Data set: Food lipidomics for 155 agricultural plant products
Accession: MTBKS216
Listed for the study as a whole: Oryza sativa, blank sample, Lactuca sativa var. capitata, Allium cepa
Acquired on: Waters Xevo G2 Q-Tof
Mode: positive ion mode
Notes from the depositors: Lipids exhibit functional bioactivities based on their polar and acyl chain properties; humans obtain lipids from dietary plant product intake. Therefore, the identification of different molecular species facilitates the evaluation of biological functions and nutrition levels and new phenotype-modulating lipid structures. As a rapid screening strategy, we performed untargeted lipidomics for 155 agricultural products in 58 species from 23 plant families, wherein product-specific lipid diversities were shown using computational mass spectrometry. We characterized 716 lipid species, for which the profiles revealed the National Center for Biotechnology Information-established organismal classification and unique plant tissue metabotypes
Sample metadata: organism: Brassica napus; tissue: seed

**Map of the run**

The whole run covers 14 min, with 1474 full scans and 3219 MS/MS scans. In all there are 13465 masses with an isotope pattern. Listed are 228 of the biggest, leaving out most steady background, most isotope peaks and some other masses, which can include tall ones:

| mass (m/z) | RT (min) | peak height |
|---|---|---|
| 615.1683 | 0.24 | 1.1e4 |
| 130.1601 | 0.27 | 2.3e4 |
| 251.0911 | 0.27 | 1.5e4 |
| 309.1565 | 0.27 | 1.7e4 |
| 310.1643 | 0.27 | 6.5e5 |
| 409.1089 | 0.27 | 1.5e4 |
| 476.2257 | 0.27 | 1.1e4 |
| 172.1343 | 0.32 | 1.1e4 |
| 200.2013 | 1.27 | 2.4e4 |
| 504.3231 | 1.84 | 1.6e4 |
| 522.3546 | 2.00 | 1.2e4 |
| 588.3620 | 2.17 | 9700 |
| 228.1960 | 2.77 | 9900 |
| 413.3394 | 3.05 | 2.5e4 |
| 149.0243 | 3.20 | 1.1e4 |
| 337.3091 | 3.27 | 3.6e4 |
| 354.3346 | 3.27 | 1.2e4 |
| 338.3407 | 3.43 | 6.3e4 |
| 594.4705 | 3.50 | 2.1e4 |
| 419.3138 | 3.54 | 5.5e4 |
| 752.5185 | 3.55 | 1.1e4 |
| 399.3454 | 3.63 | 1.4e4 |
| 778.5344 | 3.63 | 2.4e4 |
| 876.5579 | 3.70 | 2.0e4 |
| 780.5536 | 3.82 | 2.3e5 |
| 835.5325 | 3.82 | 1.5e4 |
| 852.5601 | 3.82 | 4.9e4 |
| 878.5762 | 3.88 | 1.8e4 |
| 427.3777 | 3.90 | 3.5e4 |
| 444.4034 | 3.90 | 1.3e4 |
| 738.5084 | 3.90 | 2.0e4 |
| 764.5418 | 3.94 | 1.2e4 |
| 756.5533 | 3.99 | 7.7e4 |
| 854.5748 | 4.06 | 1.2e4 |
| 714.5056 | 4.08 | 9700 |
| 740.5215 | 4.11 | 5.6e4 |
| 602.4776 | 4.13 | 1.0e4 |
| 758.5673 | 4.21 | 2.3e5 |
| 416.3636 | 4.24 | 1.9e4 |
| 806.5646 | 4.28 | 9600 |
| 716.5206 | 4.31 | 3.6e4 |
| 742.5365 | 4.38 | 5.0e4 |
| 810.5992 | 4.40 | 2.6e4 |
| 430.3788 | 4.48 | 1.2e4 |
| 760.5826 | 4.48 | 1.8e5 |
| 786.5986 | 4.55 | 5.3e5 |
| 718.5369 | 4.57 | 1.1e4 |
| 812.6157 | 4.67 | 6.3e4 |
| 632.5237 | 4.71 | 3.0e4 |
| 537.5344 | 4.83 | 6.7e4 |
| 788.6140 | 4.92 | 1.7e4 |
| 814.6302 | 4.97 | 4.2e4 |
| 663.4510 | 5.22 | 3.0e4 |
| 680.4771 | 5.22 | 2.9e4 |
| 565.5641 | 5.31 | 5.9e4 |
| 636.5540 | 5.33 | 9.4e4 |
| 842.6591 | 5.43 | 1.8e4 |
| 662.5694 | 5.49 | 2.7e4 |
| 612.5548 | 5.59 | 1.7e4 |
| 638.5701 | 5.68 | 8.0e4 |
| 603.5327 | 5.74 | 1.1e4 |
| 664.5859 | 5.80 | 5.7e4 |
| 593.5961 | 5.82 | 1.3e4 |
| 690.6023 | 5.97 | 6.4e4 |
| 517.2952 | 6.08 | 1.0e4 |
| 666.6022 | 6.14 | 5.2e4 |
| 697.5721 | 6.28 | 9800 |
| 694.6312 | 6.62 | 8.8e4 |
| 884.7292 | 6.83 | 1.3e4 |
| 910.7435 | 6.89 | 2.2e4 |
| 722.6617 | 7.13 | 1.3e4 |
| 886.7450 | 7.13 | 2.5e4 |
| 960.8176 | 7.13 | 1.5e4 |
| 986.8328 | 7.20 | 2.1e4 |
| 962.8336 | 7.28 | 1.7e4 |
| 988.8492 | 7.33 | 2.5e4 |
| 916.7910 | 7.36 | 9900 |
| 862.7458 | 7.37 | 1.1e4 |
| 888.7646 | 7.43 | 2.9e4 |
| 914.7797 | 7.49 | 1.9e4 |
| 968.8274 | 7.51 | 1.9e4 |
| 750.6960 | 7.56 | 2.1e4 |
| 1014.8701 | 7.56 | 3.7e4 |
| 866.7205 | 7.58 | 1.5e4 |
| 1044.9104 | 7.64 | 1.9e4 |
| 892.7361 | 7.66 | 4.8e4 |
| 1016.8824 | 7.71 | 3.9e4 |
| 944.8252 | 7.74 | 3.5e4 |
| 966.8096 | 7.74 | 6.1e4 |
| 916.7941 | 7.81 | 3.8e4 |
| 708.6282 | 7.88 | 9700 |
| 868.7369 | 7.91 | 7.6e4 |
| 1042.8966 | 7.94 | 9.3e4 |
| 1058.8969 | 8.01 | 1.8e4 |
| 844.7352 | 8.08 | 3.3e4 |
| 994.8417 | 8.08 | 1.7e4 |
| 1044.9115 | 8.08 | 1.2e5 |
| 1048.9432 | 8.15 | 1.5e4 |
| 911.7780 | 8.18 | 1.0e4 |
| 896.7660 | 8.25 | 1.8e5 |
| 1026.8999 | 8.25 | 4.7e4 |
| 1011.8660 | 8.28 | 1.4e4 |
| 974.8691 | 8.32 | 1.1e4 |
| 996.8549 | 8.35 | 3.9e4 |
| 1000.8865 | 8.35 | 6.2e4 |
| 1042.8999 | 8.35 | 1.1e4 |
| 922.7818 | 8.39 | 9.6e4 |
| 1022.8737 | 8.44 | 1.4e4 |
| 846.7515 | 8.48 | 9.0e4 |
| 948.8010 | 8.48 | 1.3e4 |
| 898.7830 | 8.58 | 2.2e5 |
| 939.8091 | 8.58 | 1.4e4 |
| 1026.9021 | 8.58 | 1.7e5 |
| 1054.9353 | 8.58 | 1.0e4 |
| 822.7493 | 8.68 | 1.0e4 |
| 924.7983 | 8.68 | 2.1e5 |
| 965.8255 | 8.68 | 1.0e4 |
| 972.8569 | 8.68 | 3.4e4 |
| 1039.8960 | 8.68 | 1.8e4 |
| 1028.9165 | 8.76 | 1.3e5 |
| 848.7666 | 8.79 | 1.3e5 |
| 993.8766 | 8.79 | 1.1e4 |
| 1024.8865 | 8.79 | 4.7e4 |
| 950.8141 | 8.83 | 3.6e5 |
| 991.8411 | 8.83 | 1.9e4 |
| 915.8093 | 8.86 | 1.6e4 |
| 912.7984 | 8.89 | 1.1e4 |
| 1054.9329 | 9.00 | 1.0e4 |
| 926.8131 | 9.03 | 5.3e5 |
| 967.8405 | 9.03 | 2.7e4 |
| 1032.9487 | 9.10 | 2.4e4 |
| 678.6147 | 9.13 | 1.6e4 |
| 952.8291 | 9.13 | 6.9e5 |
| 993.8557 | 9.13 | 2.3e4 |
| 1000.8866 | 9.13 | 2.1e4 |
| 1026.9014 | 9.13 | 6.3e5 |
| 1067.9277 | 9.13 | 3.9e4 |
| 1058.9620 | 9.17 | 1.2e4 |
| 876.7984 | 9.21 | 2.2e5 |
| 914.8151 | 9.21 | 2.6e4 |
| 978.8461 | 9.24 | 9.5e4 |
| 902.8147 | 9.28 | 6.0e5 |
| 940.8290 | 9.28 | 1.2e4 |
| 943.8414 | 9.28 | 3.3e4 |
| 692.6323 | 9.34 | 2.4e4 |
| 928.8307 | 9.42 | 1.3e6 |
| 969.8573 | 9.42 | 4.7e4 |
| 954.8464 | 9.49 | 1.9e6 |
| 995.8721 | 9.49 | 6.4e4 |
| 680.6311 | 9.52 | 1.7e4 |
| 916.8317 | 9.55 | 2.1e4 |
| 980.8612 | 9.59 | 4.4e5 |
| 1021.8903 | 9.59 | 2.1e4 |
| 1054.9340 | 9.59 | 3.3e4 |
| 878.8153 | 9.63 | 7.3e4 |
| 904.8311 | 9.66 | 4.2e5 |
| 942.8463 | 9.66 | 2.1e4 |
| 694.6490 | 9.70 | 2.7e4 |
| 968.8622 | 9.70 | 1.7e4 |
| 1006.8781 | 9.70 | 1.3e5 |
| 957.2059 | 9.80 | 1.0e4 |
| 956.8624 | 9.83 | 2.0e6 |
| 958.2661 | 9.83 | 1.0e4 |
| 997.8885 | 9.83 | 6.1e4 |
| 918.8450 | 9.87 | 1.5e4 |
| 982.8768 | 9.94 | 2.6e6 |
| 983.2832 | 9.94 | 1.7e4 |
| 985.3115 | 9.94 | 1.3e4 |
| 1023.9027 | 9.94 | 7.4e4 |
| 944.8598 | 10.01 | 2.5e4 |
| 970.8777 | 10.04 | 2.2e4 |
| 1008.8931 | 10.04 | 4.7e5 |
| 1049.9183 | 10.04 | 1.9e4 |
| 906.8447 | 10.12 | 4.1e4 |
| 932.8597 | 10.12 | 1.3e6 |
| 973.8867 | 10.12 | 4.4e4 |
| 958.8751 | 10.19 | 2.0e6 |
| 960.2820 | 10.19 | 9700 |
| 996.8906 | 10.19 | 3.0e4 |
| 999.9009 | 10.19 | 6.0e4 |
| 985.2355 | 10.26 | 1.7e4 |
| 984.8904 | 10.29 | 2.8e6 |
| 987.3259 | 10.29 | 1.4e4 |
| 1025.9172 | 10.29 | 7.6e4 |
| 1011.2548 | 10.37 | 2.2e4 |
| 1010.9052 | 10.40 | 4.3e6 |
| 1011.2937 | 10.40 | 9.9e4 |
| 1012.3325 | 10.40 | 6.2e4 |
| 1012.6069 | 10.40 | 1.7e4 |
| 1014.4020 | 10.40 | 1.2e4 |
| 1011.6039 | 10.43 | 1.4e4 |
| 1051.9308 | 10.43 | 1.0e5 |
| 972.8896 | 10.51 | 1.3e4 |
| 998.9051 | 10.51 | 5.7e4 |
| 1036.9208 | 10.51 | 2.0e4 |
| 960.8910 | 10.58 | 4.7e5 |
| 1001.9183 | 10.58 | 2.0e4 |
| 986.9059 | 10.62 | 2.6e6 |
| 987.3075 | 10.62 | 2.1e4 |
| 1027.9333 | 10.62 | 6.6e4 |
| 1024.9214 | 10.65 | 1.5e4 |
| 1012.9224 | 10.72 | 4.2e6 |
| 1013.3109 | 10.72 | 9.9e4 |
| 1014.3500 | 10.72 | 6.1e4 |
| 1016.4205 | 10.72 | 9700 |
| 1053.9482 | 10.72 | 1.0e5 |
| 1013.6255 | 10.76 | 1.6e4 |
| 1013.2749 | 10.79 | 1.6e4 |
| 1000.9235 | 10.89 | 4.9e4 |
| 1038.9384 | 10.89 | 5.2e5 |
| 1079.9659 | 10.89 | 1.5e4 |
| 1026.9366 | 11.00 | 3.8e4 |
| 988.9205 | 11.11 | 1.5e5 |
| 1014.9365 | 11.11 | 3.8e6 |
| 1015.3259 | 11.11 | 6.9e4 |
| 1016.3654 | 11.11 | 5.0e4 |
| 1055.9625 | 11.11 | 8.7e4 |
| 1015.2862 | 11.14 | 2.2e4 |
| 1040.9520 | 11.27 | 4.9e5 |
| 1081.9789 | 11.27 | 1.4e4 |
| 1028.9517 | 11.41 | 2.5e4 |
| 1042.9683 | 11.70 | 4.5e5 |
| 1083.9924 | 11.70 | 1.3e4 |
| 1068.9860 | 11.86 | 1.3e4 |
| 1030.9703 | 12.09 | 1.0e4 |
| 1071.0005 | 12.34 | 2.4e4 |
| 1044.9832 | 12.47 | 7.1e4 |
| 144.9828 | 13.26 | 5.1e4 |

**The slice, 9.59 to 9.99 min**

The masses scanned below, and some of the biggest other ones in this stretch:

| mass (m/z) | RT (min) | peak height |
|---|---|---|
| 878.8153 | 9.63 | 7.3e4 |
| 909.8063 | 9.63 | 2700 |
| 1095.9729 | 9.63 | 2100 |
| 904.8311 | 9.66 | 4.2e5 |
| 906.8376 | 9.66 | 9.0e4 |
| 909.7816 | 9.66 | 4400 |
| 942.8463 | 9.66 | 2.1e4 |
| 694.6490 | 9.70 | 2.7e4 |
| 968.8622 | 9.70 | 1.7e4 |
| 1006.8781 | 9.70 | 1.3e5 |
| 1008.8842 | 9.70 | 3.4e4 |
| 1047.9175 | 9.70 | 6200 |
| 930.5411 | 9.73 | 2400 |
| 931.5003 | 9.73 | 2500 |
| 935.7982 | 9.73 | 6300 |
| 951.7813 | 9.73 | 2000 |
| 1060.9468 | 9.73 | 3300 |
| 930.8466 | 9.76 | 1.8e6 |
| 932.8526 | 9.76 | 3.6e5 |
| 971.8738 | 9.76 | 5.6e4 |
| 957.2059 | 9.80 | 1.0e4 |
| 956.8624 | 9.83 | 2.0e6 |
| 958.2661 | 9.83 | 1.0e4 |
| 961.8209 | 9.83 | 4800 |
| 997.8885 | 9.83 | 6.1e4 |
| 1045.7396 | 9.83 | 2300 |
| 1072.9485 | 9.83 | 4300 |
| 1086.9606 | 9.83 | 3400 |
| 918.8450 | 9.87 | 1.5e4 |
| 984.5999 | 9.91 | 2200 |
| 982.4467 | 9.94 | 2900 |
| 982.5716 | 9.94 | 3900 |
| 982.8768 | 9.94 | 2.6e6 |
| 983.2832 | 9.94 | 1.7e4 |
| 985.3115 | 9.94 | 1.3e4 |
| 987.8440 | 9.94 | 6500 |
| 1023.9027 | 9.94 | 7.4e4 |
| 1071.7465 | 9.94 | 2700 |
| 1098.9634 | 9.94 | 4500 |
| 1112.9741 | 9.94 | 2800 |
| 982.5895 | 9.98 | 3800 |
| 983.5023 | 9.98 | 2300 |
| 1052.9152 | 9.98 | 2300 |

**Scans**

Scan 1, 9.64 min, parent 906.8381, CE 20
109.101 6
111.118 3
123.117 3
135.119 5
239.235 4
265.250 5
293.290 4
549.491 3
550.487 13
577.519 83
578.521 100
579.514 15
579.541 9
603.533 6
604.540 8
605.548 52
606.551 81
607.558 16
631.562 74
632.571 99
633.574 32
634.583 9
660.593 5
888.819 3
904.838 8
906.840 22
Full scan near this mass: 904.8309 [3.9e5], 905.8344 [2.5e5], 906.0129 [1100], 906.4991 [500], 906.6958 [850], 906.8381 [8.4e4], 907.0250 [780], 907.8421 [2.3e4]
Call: The ion is C57H110NO6+. The selected precursor is its M+2 isotope peak.

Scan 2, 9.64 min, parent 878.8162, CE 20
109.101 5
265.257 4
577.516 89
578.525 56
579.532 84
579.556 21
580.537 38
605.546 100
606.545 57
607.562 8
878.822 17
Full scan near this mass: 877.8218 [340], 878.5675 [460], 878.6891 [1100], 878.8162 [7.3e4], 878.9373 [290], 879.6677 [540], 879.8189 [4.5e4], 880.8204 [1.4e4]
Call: The ion is C55H108NO6+.

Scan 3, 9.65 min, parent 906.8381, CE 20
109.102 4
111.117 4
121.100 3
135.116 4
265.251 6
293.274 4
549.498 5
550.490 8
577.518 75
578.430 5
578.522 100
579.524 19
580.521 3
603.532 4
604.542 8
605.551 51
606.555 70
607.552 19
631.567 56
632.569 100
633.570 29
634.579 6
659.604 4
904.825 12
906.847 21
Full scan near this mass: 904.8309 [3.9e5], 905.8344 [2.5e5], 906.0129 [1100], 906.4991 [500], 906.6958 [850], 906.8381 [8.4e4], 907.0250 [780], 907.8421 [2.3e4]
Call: The ion is C57H110NO6+. The selected precursor is its M+2 isotope peak.

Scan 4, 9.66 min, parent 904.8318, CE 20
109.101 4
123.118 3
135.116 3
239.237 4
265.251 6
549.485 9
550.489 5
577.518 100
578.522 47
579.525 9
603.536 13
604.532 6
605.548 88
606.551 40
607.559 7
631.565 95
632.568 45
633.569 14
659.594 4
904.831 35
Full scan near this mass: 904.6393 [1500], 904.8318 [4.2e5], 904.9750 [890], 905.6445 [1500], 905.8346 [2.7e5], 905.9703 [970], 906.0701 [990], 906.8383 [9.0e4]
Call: Lipid: TG 54:2 (C57H106O6, [M+NH4]+). Only the total of carbons and double bonds is known.

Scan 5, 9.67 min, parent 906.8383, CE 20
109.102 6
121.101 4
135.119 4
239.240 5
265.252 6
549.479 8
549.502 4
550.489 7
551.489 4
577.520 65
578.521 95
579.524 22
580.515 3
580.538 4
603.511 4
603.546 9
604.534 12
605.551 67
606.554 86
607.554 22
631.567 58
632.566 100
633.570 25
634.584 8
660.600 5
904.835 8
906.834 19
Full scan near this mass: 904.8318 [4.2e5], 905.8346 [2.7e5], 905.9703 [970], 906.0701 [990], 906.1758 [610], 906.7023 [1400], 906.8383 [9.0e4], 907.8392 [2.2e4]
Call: The ion is C57H110NO6+. The selected precursor is its M+2 isotope peak.

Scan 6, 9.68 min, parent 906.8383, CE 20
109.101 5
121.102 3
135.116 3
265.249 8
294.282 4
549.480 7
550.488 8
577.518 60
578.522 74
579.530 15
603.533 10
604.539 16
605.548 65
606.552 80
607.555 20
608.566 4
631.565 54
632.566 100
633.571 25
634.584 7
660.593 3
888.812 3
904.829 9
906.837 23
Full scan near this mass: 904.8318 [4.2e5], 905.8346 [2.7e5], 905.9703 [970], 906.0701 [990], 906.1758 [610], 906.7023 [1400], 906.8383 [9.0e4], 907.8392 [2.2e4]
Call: The ion is C57H110NO6+. The selected precursor is its M+2 isotope peak.

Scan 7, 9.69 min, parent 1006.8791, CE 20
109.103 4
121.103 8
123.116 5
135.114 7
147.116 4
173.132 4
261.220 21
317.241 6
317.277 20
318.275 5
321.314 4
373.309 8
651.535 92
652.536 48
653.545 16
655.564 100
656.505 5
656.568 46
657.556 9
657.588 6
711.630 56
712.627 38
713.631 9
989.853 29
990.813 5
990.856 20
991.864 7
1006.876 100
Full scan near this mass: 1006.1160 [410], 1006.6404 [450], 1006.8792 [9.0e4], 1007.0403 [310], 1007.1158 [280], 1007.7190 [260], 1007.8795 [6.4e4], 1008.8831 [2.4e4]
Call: The ion is C65H116NO6+.

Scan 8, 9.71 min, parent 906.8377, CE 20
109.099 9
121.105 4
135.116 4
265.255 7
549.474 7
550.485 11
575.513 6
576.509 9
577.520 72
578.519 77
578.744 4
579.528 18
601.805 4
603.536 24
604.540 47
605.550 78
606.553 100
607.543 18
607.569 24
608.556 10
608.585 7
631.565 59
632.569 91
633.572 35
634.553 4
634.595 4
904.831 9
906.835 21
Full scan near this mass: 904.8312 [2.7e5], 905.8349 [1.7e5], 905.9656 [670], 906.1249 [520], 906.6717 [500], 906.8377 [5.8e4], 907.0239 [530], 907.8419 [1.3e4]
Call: The ion is C57H110NO6+. The selected precursor is its M+2 isotope peak.

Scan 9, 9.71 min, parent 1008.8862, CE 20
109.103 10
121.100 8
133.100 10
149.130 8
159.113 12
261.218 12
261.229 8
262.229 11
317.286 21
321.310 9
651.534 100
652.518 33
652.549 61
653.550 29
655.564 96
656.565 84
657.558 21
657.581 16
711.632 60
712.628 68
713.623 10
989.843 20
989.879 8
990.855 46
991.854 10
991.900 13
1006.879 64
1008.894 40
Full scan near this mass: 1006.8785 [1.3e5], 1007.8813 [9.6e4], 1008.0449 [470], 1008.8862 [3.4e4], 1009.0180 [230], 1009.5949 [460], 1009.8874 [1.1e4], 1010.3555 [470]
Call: The ion is C65H116NO6+. The selected precursor is its M+2 isotope peak.

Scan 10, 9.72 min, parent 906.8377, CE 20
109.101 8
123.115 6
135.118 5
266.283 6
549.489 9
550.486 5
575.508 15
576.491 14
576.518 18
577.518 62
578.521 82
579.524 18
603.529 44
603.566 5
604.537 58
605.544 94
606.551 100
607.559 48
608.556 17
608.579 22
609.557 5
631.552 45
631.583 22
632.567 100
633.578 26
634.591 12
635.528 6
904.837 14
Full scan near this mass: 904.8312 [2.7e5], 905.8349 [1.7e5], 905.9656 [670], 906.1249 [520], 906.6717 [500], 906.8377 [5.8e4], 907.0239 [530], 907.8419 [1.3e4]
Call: The ion is C57H110NO6+. The selected precursor is its M+2 isotope peak.

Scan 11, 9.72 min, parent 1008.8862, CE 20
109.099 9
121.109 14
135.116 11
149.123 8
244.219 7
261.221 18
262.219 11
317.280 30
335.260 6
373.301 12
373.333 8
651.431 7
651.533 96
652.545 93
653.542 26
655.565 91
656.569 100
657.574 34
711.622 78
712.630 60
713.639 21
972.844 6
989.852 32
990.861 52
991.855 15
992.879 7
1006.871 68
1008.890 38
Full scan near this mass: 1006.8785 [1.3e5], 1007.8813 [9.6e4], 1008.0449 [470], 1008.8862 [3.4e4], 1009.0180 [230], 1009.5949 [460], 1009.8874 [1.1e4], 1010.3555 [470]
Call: The ion is C65H116NO6+. The selected precursor is its M+2 isotope peak.

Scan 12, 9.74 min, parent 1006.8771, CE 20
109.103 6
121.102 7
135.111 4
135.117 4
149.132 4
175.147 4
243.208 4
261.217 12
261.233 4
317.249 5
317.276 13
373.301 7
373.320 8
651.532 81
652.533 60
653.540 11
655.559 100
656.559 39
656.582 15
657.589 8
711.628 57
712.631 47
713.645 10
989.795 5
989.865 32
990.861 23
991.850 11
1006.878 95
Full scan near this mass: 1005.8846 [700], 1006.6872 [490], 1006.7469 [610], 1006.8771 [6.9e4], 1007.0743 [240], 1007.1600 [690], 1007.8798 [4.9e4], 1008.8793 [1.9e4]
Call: The ion is C65H116NO6+.

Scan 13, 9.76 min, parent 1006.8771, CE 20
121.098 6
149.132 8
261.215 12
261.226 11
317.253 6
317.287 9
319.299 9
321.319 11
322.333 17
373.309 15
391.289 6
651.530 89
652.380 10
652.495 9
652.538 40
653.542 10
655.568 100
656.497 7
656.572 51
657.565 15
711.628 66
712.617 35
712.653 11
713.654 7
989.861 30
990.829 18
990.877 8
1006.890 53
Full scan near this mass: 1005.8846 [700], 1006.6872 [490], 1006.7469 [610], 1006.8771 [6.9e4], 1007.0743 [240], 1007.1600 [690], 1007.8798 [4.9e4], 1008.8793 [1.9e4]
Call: [M+NH4]+ of TG 62:7, C65H112O6 (rule-based lipid annotation).

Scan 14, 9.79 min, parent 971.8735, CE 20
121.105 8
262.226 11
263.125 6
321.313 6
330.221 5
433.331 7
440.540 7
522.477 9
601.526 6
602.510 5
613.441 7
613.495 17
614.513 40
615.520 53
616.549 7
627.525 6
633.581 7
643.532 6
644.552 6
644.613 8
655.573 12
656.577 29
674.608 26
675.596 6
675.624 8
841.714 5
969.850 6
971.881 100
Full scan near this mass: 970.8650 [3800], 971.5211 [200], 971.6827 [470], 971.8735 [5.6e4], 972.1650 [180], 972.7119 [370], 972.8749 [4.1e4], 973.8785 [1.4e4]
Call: Ion formula probably C61H115N2O6+. This ion alone may not settle the call.

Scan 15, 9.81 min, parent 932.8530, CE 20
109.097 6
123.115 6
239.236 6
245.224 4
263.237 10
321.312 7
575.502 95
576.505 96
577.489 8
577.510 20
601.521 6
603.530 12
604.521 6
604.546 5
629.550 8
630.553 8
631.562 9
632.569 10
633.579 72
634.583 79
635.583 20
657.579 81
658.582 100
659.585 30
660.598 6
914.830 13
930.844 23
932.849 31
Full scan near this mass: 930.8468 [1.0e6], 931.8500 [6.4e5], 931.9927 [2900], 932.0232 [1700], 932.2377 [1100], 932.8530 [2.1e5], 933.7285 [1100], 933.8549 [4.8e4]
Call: The ion is C59H112NO6+. The selected precursor is its M+2 isotope peak.

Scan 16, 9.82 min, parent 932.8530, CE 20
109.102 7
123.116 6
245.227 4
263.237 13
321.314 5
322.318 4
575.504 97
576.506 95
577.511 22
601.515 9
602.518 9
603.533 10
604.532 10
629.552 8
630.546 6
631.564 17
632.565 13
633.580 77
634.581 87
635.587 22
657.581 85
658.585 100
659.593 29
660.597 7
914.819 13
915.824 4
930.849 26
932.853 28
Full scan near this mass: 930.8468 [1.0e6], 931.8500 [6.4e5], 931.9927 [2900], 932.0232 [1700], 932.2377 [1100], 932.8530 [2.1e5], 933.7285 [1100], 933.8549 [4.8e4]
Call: The ion is C59H112NO6+. The selected precursor is its M+2 isotope peak.

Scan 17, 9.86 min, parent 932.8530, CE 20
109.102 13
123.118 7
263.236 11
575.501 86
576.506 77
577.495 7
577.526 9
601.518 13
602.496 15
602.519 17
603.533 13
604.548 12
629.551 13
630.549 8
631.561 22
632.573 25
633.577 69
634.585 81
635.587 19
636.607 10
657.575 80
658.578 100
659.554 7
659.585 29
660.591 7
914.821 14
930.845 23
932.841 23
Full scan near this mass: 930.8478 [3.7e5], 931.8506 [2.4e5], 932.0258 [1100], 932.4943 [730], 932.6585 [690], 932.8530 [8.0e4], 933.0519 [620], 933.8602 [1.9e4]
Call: The ion is C59H112NO6+. The selected precursor is its M+2 isotope peak.

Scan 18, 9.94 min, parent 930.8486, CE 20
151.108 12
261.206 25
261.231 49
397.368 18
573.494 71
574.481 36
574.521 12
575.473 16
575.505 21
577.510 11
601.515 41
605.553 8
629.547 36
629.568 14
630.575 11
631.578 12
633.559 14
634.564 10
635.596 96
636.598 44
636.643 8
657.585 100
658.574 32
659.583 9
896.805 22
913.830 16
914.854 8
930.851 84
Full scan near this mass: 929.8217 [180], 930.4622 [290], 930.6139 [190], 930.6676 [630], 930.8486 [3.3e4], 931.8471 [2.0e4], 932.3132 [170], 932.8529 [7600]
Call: The ion is C59H112NO6+.

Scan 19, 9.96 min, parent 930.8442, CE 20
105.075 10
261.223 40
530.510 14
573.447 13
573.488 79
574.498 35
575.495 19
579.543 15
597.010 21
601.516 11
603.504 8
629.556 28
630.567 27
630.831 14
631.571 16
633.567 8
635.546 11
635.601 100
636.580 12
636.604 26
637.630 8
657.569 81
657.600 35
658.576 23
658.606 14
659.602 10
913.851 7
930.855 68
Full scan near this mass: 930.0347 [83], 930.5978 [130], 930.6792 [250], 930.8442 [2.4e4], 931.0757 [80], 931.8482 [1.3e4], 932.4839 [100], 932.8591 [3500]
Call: The ion is C59H112NO6+.

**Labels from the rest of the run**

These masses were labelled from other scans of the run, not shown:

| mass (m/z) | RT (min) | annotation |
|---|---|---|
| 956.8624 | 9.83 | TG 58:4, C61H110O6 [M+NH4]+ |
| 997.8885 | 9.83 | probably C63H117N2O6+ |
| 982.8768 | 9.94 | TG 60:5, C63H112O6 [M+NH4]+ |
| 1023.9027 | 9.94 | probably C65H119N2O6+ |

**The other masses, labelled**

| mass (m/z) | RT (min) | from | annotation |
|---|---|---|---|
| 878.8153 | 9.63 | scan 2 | C55H108NO6+ |
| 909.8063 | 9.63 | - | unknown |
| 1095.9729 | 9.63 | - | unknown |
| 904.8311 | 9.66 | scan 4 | TG 54:2, C57H106O6 [M+NH4]+ |
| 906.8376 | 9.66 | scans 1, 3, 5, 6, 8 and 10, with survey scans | probably an isotope peak of 904.8311 |
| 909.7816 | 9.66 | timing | probably [M+Na]+ of the molecule that gives 904.8311 (TG 54:2) |
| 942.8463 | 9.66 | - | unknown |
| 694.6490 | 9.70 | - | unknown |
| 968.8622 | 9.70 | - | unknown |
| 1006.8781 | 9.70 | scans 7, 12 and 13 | TG 62:7, C65H112O6 [M+NH4]+ |
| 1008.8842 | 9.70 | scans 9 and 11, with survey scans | probably an isotope peak of 1006.8781 |
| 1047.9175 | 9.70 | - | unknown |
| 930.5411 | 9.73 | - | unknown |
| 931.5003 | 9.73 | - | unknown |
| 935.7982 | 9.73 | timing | probably [M+Na]+ of the molecule that gives 930.8466 (C59H108O6) |
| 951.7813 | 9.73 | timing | probably [M+K]+ of the molecule that gives 930.8466 (C59H108O6) |
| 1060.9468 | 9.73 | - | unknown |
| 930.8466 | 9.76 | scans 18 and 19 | C59H112NO6+, which with 935.7982 and 951.7813 fits [M+NH4]+ of C59H108O6 |
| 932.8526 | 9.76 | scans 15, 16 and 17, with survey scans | probably an isotope peak of 930.8466 |
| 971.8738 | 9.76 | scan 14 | tentatively C61H115N2O6+ |
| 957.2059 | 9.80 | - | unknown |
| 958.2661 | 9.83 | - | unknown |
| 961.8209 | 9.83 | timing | probably [M+Na]+ of the molecule that gives 956.8624 (TG 58:4) |
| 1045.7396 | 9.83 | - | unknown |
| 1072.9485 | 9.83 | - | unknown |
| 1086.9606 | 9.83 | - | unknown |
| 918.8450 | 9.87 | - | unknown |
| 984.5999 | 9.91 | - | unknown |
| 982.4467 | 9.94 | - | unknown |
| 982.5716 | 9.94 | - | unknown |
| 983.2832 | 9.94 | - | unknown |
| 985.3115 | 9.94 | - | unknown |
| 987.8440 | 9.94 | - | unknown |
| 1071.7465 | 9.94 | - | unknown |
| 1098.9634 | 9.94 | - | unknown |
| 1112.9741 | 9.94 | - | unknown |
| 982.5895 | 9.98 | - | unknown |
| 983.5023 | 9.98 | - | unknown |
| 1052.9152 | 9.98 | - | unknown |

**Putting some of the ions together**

- At 9.66 min, 2 masses probably come from one molecule, TG 54:2 (C57H106O6): 904.8311 [M+NH4]+ and 909.7816 [M+Na]+.
- At 9.76 min, 3 masses probably come from one molecule, C59H108O6: 930.8466 [M+NH4]+, 935.7982 [M+Na]+ and 951.7813 [M+K]+.
- At 9.83 min, 2 masses probably come from one molecule, TG 58:4 (C61H110O6): 956.8624 [M+NH4]+ and 961.8209 [M+Na]+.